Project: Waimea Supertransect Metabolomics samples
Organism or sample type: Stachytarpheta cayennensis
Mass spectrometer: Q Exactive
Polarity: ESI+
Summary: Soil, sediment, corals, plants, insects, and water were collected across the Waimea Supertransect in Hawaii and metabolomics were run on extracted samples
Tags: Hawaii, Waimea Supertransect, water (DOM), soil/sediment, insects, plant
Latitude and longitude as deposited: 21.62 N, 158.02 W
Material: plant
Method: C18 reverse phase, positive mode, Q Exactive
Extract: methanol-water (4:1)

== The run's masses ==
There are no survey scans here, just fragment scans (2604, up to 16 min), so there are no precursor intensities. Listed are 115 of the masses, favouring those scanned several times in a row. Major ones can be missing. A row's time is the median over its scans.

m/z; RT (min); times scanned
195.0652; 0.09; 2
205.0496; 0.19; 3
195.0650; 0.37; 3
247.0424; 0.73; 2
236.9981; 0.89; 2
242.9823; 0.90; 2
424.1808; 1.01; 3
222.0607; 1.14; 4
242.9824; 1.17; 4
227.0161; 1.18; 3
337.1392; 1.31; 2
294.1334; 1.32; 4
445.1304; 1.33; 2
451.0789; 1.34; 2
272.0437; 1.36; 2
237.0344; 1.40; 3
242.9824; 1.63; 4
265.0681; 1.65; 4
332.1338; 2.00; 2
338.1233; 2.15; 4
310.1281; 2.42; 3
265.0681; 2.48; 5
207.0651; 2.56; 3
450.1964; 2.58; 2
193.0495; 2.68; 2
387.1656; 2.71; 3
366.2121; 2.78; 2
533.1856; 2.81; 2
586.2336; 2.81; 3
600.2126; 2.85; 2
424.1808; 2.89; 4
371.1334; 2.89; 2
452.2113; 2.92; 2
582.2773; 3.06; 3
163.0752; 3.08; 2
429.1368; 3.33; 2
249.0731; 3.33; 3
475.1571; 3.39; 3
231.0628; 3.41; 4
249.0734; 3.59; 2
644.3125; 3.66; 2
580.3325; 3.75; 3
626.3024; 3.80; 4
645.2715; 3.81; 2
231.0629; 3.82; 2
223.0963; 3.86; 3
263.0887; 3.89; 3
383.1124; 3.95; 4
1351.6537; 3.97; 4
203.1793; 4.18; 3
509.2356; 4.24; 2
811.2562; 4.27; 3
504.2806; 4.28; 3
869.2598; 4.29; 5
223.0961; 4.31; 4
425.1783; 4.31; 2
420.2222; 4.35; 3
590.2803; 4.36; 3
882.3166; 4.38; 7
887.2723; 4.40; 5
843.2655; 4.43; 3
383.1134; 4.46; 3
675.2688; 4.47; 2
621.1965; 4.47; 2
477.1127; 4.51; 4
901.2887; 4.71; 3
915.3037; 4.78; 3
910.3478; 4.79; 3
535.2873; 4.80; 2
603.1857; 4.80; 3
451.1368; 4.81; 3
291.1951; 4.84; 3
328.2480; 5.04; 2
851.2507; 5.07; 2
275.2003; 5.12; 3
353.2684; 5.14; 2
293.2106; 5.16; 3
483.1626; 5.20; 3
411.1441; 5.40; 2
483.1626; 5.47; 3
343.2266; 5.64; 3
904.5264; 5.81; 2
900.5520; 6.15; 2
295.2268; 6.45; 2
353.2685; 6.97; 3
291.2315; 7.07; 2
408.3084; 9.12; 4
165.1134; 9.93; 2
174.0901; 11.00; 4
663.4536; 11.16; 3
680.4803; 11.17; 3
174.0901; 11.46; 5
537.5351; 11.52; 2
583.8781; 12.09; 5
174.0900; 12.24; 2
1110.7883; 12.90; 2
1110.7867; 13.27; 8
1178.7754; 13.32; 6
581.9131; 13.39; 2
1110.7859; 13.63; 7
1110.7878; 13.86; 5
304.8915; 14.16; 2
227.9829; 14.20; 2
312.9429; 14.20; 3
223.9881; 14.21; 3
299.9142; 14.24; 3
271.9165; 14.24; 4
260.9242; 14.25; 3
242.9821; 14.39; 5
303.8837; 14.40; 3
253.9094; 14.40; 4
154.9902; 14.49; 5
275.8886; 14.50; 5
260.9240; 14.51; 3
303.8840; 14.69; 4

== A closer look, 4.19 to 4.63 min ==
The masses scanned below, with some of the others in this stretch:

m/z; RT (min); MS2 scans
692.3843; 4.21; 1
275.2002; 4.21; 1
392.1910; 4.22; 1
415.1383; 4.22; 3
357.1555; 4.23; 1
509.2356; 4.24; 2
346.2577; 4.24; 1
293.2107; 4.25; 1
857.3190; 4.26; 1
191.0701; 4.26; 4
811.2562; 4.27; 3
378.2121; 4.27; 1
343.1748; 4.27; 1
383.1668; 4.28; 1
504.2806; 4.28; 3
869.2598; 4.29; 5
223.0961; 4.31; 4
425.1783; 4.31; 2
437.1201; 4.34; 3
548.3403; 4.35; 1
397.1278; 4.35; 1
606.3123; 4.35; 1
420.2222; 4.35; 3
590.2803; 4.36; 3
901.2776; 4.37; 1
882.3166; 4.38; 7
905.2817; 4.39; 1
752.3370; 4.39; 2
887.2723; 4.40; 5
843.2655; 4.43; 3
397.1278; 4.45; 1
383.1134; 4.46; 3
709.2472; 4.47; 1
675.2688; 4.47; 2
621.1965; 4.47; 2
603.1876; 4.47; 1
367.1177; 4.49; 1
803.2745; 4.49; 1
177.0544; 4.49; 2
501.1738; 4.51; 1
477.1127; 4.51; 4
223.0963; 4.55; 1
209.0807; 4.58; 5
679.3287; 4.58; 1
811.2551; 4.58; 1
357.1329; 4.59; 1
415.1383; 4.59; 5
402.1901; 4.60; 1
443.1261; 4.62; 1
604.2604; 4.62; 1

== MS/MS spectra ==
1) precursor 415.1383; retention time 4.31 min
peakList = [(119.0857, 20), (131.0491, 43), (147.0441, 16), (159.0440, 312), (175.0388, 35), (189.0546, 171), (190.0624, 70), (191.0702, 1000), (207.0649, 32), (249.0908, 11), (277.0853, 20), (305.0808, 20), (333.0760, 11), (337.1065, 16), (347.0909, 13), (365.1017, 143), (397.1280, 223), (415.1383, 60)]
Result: Composition C22H23O8+; not identified further.
Assigned peaks:
131.0491 C9H7O+
159.0440 C10H7O2+
189.0546 C11H9O3+
191.0702 C11H11O3+
365.1017 C21H17O6+
397.1280 C22H21O7+ (H2O lost)
415.1383 C22H23O8+ precursor

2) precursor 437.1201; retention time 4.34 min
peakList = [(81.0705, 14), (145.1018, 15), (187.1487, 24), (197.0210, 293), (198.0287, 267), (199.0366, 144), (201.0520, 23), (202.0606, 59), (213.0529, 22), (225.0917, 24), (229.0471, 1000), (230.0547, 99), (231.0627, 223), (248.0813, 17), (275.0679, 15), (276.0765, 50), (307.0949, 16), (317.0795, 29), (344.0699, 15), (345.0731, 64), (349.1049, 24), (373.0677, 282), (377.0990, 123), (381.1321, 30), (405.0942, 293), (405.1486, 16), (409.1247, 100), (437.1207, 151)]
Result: Ion C22H22NaO8+, likely [M+Na]+ of C22H22O8; structure open.
Assigned peaks:
197.0210 C10H6NaO3+
198.0287 C10H7NaO3+•
199.0366 C10H8NaO3+
229.0471 C11H10NaO4+
231.0627 C11H12NaO4+
345.0731 C19H14NaO5+ (C3H8O3 lost)
377.0990 C20H18NaO6+ (C2H4O2 lost)
405.0942 C21H18NaO7+ (CH4O lost)
437.1207 C22H22NaO8+ precursor

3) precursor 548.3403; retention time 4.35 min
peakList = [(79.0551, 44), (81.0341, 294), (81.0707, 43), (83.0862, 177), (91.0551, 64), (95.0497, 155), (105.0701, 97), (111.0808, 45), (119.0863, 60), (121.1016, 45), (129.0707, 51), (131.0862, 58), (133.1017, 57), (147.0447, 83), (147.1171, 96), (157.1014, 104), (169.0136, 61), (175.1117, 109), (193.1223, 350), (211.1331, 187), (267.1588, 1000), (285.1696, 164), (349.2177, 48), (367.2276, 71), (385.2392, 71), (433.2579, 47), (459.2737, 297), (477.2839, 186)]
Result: Ion C27H50NO10+, likely [M+NH4]+ of C27H46O10; structure open.
Assigned peaks:
79.0551 C6H7+
81.0341 C5H5O+
81.0707 C6H9+
83.0862 C6H11+
91.0551 C7H7+
95.0497 C6H7O+
105.0701 C8H9+
111.0808 C7H11O+
119.0863 C9H11+
121.1016 C9H13+
129.0707 C10H9+
131.0862 C10H11+
133.1017 C10H13+
147.0447 C9H7O2+
147.1171 C11H15+
157.1014 C12H13+
169.0136 C7H5O5+
175.1117 C12H15O+
193.1223 C12H17O2+
211.1331 C12H19O3+
267.1588 C15H23O4+
285.1696 C15H25O5+
433.2579 C25H37O6+
459.2737 C27H39O6+
477.2839 C27H41O7+

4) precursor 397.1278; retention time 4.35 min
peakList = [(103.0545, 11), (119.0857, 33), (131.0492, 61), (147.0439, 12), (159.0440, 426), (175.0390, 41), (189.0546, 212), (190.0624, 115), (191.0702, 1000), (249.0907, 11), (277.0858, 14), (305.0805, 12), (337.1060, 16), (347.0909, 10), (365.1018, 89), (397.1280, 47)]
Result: Composition C22H21O7+; not identified further.
Assigned peaks:
131.0492 C9H7O+
159.0440 C10H7O2+
175.0390 C10H7O3+
189.0546 C11H9O3+
190.0624 C11H10O3+•
191.0702 C11H11O3+
365.1018 C21H17O6+ (CH4O lost)
397.1280 C22H21O7+ precursor

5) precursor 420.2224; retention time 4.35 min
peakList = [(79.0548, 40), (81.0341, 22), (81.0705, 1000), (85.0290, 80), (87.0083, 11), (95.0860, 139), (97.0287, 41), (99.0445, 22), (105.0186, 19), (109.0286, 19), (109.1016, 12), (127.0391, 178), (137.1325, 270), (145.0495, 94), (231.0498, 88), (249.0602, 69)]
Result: Ion C19H34NO9+, likely [M+NH4]+ of C19H30O9; structure open.
Structure candidates for C19H30O9 [M+NH4]+, most likely first:
C=CC(C)(CCC=C(C)C)OC1OC(COC(=O)CC(=O)O)C(O)C(O)C1O: 44%
CC(C)=CCCC(C)=CCOC1OC(COC(=O)CC(=O)O)C(O)C(O)C1O: 33%
not listed: 23%
Assigned peaks:
81.0705 C6H9+
85.0290 C4H5O2+
95.0860 C7H11+
97.0287 C5H5O2+
127.0391 C6H7O3+
137.1325 C10H17+
145.0495 C6H9O4+
231.0498 C9H11O7+
249.0602 C9H13O8+

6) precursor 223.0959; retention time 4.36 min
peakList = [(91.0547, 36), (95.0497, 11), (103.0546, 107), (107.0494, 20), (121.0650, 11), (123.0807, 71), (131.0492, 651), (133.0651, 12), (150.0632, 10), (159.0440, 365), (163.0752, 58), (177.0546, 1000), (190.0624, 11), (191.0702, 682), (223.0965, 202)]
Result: Ion C12H15O4+, likely [M+H]+ of C12H14O4; structure open.
Structure candidates for C12H14O4 [M+H]+, most likely first:
dimethyl 2-benzylpropanedioate, COC(=O)C(Cc1ccccc1)C(=O)OC: 6%
dimethyl 3,3a,6,6a-tetrahydropentalene-1,4-dicarboxylate, COC(=O)C1=CCC2C(C(=O)OC)=CCC12: 4%
not listed: 90%
Assigned peaks:
103.0546 C8H7+
123.0807 C8H11O+
131.0492 C9H7O+ (C3H8O3 lost)
159.0440 C10H7O2+
163.0752 C10H11O2+ (C2H4O2 lost)
177.0546 C10H9O3+ (C2H6O lost)
191.0702 C11H11O3+ (CH4O lost)
223.0965 C12H15O4+ precursor

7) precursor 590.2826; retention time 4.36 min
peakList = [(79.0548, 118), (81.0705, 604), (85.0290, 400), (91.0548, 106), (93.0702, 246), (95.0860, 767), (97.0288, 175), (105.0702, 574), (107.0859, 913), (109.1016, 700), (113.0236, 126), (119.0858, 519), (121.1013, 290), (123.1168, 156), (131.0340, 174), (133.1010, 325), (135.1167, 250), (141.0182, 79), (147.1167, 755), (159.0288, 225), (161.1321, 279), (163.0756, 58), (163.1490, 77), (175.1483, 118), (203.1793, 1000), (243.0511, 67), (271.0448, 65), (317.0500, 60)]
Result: Ion C27H44NO13+, likely [M+NH4]+ of C27H40O13; structure open.
Assigned peaks:
79.0548 C6H7+
81.0705 C6H9+
85.0290 C4H5O2+
91.0548 C7H7+
93.0702 C7H9+
95.0860 C7H11+
97.0288 C5H5O2+
105.0702 C8H9+
107.0859 C8H11+
109.1016 C8H13+
113.0236 C5H5O3+
119.0858 C9H11+
121.1013 C9H13+
123.1168 C9H15+
131.0340 C5H7O4+
133.1010 C10H13+
135.1167 C10H15+
141.0182 C6H5O4+
147.1167 C11H15+
159.0288 C6H7O5+
161.1321 C12H17+
163.0756 C10H11O2+
163.1490 C12H19+
175.1483 C13H19+
203.1793 C15H23+
243.0511 C10H11O7+
271.0448 C11H11O8+
317.0500 C12H13O10+

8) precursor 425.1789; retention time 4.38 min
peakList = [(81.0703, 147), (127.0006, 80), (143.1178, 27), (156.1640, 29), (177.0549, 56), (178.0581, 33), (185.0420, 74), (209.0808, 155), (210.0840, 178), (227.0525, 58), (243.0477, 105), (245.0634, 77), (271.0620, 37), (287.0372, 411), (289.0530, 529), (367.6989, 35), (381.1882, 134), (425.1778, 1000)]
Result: Elutes with scan 5, and the two masses fit one molecule, C19H30O9, as [M+NH4]+ there and [M+Na]+ here. The ion is then C19H30NaO9+.
Structure candidates for C19H30O9 [M+Na]+, most likely first:
C=CC(C)(CCC=C(C)C)OC1OC(COC(=O)CC(=O)O)C(O)C(O)C1O: 30%
CC(C)=CCCC(C)=CCOC1OC(COC(=O)CC(=O)O)C(O)C(O)C1O: 27%
not listed: 43%
Assigned peaks:
81.0703 C6H9+
127.0006 C3H4NaO4+
177.0549 C10H9O3+
185.0420 C6H10NaO5+
209.0808 C11H13O4+
227.0525 C8H12NaO6+
243.0477 C8H12NaO7+
245.0634 C8H14NaO7+
287.0372 C9H12NaO9+
289.0530 C9H14NaO9+
381.1882 C18H30NaO7+ (CO2 lost)
425.1778 C19H30NaO9+ precursor

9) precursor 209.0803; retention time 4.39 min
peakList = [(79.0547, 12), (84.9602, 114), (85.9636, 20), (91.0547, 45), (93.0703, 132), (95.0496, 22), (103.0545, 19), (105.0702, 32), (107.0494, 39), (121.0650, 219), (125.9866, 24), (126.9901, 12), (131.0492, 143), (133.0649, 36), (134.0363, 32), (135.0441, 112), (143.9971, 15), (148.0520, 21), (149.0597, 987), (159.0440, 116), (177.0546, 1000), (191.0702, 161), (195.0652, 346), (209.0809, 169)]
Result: Composition C11H13O4+; not identified further.
Assigned peaks:
91.0547 C7H7+
93.0703 C7H9+
121.0650 C8H9O+ (C3H4O3 lost)
131.0492 C9H7O+ (C2H6O3 lost)
135.0441 C8H7O2+ (C3H6O2 lost)
149.0597 C9H9O2+ (C2H4O2 lost)
159.0440 C10H7O2+
177.0546 C10H9O3+ (CH4O lost)
191.0702 C11H11O3+ (H2O lost)
195.0652 C10H11O4+ (CH2 lost)
209.0809 C11H13O4+ precursor

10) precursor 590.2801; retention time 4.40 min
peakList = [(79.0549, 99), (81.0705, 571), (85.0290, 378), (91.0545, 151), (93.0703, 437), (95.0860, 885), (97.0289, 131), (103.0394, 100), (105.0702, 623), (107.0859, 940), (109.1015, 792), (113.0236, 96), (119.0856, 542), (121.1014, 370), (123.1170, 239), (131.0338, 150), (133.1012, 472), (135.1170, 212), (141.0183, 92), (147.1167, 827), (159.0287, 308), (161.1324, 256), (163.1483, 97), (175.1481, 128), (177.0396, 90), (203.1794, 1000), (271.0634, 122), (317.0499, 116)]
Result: Ion C27H44NO13+, likely [M+NH4]+ of C27H40O13; structure open.
Assigned peaks:
79.0549 C6H7+
81.0705 C6H9+
85.0290 C4H5O2+
91.0545 C7H7+
93.0703 C7H9+
95.0860 C7H11+
97.0289 C5H5O2+
103.0394 C4H7O3+
105.0702 C8H9+
107.0859 C8H11+
109.1015 C8H13+
113.0236 C5H5O3+
119.0856 C9H11+
121.1014 C9H13+
123.1170 C9H15+
131.0338 C5H7O4+
133.1012 C10H13+
135.1170 C10H15+
141.0183 C6H5O4+
147.1167 C11H15+
159.0287 C6H7O5+
161.1324 C12H17+
163.1483 C12H19+
175.1481 C13H19+
177.0396 C6H9O6+
203.1794 C15H23+
317.0499 C12H13O10+

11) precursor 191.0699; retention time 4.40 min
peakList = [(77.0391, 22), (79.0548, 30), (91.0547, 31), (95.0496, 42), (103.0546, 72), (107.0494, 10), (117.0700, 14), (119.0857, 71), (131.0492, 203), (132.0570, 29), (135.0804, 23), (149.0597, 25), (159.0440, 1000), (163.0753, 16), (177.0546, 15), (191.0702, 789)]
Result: Composition C11H11O3+; not identified further.
Assigned peaks:
95.0496 C6H7O+ (C5H4O2 lost)
103.0546 C8H7+ (C3H4O3 lost)
119.0857 C9H11+ (C2O3 lost)
131.0492 C9H7O+ (C2H4O2 lost)
159.0440 C10H7O2+ (CH4O lost)
191.0702 C11H11O3+ precursor

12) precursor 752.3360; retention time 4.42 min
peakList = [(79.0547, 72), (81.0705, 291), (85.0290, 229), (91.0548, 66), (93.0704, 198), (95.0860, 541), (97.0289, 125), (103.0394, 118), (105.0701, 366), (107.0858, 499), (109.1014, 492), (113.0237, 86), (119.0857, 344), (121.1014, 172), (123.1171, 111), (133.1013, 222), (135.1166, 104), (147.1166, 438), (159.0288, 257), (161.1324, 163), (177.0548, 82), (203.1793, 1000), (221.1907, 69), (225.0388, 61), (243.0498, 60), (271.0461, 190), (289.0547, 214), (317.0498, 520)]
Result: Ion C33H54NO18+, likely [M+NH4]+ of C33H50O18; structure open.
Assigned peaks:
79.0547 C6H7+
81.0705 C6H9+
85.0290 C4H5O2+
91.0548 C7H7+
93.0704 C7H9+
95.0860 C7H11+
97.0289 C5H5O2+
103.0394 C4H7O3+
105.0701 C8H9+
107.0858 C8H11+
109.1014 C8H13+
113.0237 C5H5O3+
119.0857 C9H11+
121.1014 C9H13+
123.1171 C9H15+
133.1013 C10H13+
135.1166 C10H15+
147.1166 C11H15+
159.0288 C6H7O5+
161.1324 C12H17+
177.0548 C10H9O3+
203.1793 C15H23+
221.1907 C15H25O+
225.0388 C10H9O6+
243.0498 C10H11O7+
271.0461 C11H11O8+
317.0498 C12H13O10+

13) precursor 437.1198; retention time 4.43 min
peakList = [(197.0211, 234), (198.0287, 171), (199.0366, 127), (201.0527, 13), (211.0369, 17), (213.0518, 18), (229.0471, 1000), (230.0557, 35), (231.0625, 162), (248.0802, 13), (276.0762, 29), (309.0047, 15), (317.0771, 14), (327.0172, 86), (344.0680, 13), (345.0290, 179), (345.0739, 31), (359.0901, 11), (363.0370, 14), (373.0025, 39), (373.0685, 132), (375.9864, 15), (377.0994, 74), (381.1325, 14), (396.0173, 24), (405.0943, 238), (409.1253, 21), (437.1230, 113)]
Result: Ion C22H22NaO8+, likely [M+Na]+ of C22H22O8; structure open.
Assigned peaks:
197.0211 C10H6NaO3+
198.0287 C10H7NaO3+•
199.0366 C10H8NaO3+
229.0471 C11H10NaO4+
231.0625 C11H12NaO4+
377.0994 C20H18NaO6+ (C2H4O2 lost)
405.0943 C21H18NaO7+ (CH4O lost)
437.1230 C22H22NaO8+ precursor

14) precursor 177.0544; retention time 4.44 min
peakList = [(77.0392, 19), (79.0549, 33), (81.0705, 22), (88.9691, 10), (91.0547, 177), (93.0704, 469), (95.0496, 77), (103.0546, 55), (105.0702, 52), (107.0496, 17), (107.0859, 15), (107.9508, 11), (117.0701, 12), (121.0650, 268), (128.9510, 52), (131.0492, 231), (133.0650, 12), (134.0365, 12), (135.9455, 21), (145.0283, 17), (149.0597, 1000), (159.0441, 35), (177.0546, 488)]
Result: Composition C10H9O3+; not identified further.
Assigned peaks:
91.0547 C7H7+ (C3H2O3 lost)
93.0704 C7H9+ (C3O3 lost)
95.0496 C6H7O+ (C4H2O2 lost)
103.0546 C8H7+ (C2H2O3 lost)
105.0702 C8H9+ (C2O3 lost)
121.0650 C8H9O+ (C2O2 lost)
131.0492 C9H7O+ (CH2O2 lost)
149.0597 C9H9O2+ (CO lost)
177.0546 C10H9O3+ precursor

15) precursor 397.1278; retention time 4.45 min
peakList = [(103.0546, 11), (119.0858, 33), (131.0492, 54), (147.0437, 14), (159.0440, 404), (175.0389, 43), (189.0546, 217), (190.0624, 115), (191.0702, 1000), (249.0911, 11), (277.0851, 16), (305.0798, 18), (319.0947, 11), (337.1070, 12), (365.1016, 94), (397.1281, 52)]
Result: Composition C22H21O7+; not identified further.
Assigned peaks:
131.0492 C9H7O+
159.0440 C10H7O2+
175.0389 C10H7O3+
189.0546 C11H9O3+
190.0624 C11H10O3+•
191.0702 C11H11O3+
365.1016 C21H17O6+ (CH4O lost)
397.1281 C22H21O7+ precursor

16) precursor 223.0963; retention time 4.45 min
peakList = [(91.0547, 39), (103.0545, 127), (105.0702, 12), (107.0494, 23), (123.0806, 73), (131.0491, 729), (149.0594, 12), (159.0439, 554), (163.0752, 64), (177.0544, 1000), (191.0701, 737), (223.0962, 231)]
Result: Ion C12H15O4+, likely [M+H]+ of C12H14O4; structure open.
Structure candidates for C12H14O4 [M+H]+, most likely first:
dimethyl 2-benzylpropanedioate, COC(=O)C(Cc1ccccc1)C(=O)OC: 6%
dimethyl 3,3a,6,6a-tetrahydropentalene-1,4-dicarboxylate, COC(=O)C1=CCC2C(C(=O)OC)=CCC12: 4%
not listed: 90%
Assigned peaks:
103.0545 C8H7+
123.0806 C8H11O+
131.0491 C9H7O+ (C3H8O3 lost)
159.0439 C10H7O2+
163.0752 C10H11O2+ (C2H4O2 lost)
177.0544 C10H9O3+ (C2H6O lost)
191.0701 C11H11O3+ (CH4O lost)
223.0962 C12H15O4+ precursor

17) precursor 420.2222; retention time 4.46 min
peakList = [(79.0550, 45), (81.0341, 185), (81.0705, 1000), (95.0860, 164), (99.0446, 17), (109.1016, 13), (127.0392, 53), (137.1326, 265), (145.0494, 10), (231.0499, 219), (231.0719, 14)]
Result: Ion C19H34NO9+, likely [M+NH4]+ of C19H30O9; structure open.
Structure candidates for C19H30O9 [M+NH4]+, most likely first:
C=CC(C)(CCC=C(C)C)OC1OC(COC(=O)CC(=O)O)C(O)C(O)C1O: 44%
CC(C)=CCCC(C)=CCOC1OC(COC(=O)CC(=O)O)C(O)C(O)C1O: 33%
not listed: 23%
Assigned peaks:
79.0550 C6H7+
81.0341 C5H5O+
81.0705 C6H9+
95.0860 C7H11+
127.0392 C6H7O3+
137.1326 C10H17+
231.0499 C9H11O7+

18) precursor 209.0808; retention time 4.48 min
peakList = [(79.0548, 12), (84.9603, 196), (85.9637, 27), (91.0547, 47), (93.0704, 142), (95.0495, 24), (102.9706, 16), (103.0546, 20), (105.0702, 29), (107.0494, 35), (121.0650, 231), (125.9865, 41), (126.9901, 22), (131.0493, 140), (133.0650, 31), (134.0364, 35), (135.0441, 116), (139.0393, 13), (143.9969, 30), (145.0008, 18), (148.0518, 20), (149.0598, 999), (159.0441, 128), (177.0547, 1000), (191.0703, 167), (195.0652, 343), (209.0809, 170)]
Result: Composition C11H13O4+; not identified further.
Assigned peaks:
91.0547 C7H7+
93.0704 C7H9+
121.0650 C8H9O+ (C3H4O3 lost)
131.0493 C9H7O+ (C2H6O3 lost)
135.0441 C8H7O2+ (C3H6O2 lost)
149.0598 C9H9O2+ (C2H4O2 lost)
159.0441 C10H7O2+
177.0547 C10H9O3+ (CH4O lost)
191.0703 C11H11O3+ (H2O lost)
195.0652 C10H11O4+ (CH2 lost)
209.0809 C11H13O4+ precursor

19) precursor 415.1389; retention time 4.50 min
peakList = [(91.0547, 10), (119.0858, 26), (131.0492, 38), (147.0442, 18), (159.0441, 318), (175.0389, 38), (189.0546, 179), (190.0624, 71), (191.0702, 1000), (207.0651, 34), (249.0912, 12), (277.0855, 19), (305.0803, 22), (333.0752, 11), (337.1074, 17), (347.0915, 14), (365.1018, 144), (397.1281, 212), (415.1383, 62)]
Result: Composition C22H23O8+; not identified further.
Assigned peaks:
159.0441 C10H7O2+
189.0546 C11H9O3+
191.0702 C11H11O3+
365.1018 C21H17O6+
397.1281 C22H21O7+ (H2O lost)
415.1383 C22H23O8+ precursor

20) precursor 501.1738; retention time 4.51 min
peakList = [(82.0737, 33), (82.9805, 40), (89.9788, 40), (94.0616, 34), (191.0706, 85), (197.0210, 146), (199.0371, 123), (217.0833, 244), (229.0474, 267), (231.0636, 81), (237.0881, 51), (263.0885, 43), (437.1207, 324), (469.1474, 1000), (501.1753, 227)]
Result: Ion C24H30NaO10+, likely [M+Na]+ of C24H30O10; structure open.
Assigned peaks:
191.0706 C11H11O3+
197.0210 C10H6NaO3+
199.0371 C10H8NaO3+
217.0833 C11H14NaO3+
229.0474 C11H10NaO4+
231.0636 C11H12NaO4+
237.0881 C14H14NaO2+
263.0885 C12H16NaO5+
469.1474 C23H26NaO9+ (CH4O lost)
501.1753 C24H30NaO10+ precursor

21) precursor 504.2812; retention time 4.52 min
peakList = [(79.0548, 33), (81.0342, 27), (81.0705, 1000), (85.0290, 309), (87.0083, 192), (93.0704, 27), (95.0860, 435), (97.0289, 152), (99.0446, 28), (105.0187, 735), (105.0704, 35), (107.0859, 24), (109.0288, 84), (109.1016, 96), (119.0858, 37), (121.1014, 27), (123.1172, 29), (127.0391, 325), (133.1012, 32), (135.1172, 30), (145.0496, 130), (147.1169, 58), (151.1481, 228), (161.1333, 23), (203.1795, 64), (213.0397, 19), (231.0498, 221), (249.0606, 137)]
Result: Ion C24H42NO10+, likely [M+NH4]+ of C24H38O10; structure open.
Assigned peaks:
81.0705 C6H9+
85.0290 C4H5O2+
87.0083 C3H3O3+
95.0860 C7H11+
97.0289 C5H5O2+
105.0187 C3H5O4+
109.0288 C6H5O2+
109.1016 C8H13+
127.0391 C6H7O3+
145.0496 C6H9O4+
147.1169 C11H15+
151.1481 C11H19+
203.1795 C15H23+
231.0498 C9H11O7+
249.0606 C9H13O8+

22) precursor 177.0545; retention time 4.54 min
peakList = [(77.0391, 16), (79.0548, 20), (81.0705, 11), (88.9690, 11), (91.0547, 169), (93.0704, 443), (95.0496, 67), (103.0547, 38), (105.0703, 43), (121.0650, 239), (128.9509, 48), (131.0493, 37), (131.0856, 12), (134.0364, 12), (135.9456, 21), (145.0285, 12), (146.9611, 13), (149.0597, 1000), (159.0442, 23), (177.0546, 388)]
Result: Composition C10H9O3+; not identified further.
Assigned peaks:
91.0547 C7H7+ (C3H2O3 lost)
93.0704 C7H9+ (C3O3 lost)
95.0496 C6H7O+ (C4H2O2 lost)
105.0703 C8H9+ (C2O3 lost)
121.0650 C8H9O+ (C2O2 lost)
149.0597 C9H9O2+ (CO lost)
177.0546 C10H9O3+ precursor

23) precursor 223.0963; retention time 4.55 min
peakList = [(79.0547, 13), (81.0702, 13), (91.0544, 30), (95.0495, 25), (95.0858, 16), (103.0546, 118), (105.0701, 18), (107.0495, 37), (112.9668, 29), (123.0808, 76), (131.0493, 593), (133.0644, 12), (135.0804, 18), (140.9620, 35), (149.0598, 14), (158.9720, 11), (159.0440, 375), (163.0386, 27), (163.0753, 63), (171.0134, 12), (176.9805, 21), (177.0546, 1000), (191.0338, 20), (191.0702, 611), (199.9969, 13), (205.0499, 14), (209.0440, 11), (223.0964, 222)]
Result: Ion C12H15O4+, likely [M+H]+ of C12H14O4; structure open.
Structure candidates for C12H14O4 [M+H]+, most likely first:
dimethyl 2-benzylpropanedioate, COC(=O)C(Cc1ccccc1)C(=O)OC: 6%
dimethyl 3,3a,6,6a-tetrahydropentalene-1,4-dicarboxylate, COC(=O)C1=CCC2C(C(=O)OC)=CCC12: 4%
not listed: 90%
Assigned peaks:
103.0546 C8H7+
123.0808 C8H11O+
131.0493 C9H7O+ (C3H8O3 lost)
159.0440 C10H7O2+
163.0753 C10H11O2+ (C2H4O2 lost)
177.0546 C10H9O3+ (C2H6O lost)
191.0702 C11H11O3+ (CH4O lost)
223.0964 C12H15O4+ precursor

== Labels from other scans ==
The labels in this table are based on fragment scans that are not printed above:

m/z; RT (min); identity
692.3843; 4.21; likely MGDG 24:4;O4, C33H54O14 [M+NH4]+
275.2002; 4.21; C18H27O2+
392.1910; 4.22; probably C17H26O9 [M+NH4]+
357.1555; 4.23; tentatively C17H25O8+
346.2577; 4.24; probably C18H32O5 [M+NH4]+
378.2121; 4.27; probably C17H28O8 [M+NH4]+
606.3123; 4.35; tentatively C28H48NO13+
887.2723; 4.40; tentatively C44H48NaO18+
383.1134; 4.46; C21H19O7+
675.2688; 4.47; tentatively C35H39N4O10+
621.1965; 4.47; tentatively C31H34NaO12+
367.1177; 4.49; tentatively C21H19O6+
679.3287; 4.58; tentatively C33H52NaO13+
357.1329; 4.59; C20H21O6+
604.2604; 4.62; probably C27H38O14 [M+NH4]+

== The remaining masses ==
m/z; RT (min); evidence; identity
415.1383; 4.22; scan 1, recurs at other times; C22H23O8+ (perhaps background, or a peak's tail)
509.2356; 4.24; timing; probably [M+Na]+ of the molecule that gives 504.2806 (C24H38O10)
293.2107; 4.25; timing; probably [M+H-2H2O]+ of the molecule that gives 346.2577 (C18H32O5)
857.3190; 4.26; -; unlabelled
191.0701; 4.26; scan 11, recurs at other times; C11H11O3+ (perhaps background, or a peak's tail)
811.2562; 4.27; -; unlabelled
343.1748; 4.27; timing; probably [M+H-H2O]+ of the molecule that gives 378.2121 (C17H28O8)
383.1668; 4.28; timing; probably [M+Na]+ of the molecule that gives 378.2121 (C17H28O8)
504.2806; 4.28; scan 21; probably C24H38O10 [M+NH4]+
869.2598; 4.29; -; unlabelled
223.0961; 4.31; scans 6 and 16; probably C12H14O4 [M+H]+
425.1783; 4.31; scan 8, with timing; probably [M+Na]+ of the molecule that gives 420.2222 (C19H30O9)
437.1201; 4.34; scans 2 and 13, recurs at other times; probably C22H22O8 [M+Na]+ (perhaps background, or a peak's tail)
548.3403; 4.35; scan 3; probably C27H46O10 [M+NH4]+
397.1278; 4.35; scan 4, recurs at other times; C22H21O7+ (perhaps background, or a peak's tail)
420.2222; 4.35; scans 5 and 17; probably C19H30O9 [M+NH4]+
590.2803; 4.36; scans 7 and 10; probably C27H40O13 [M+NH4]+
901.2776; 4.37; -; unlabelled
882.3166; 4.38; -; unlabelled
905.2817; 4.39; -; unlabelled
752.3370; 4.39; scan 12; probably C33H50O18 [M+NH4]+
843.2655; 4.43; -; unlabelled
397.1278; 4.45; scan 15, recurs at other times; C22H21O7+ (perhaps background, or a peak's tail)
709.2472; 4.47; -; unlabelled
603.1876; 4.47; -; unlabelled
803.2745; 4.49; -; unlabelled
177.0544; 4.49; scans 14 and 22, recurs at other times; C10H9O3+ (perhaps background, or a peak's tail)
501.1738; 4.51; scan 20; probably C24H30O10 [M+Na]+
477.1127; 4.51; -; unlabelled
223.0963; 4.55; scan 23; probably C12H14O4 [M+H]+
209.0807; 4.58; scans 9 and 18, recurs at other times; C11H13O4+ (perhaps background, or a peak's tail)
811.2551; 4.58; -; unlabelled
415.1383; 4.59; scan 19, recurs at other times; C22H23O8+ (perhaps background, or a peak's tail)
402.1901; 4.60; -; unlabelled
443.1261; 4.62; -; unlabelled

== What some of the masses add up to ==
- At 4.24 min, 2 masses probably come from one molecule, C18H32O5: 346.2577 [M+NH4]+ and 293.2107 [M+H-2H2O]+.
- At 4.27 min, 3 masses probably come from one molecule, C17H28O8: 378.2121 [M+NH4]+, 383.1668 [M+Na]+ and 343.1748 [M+H-H2O]+.
- At 4.28 min, 2 masses probably come from one molecule, C24H38O10: 504.2806 [M+NH4]+ and 509.2356 [M+Na]+.
- At 4.35 min, 2 masses probably come from one molecule, C19H30O9: 420.2222 [M+NH4]+ and 425.1783 [M+Na]+.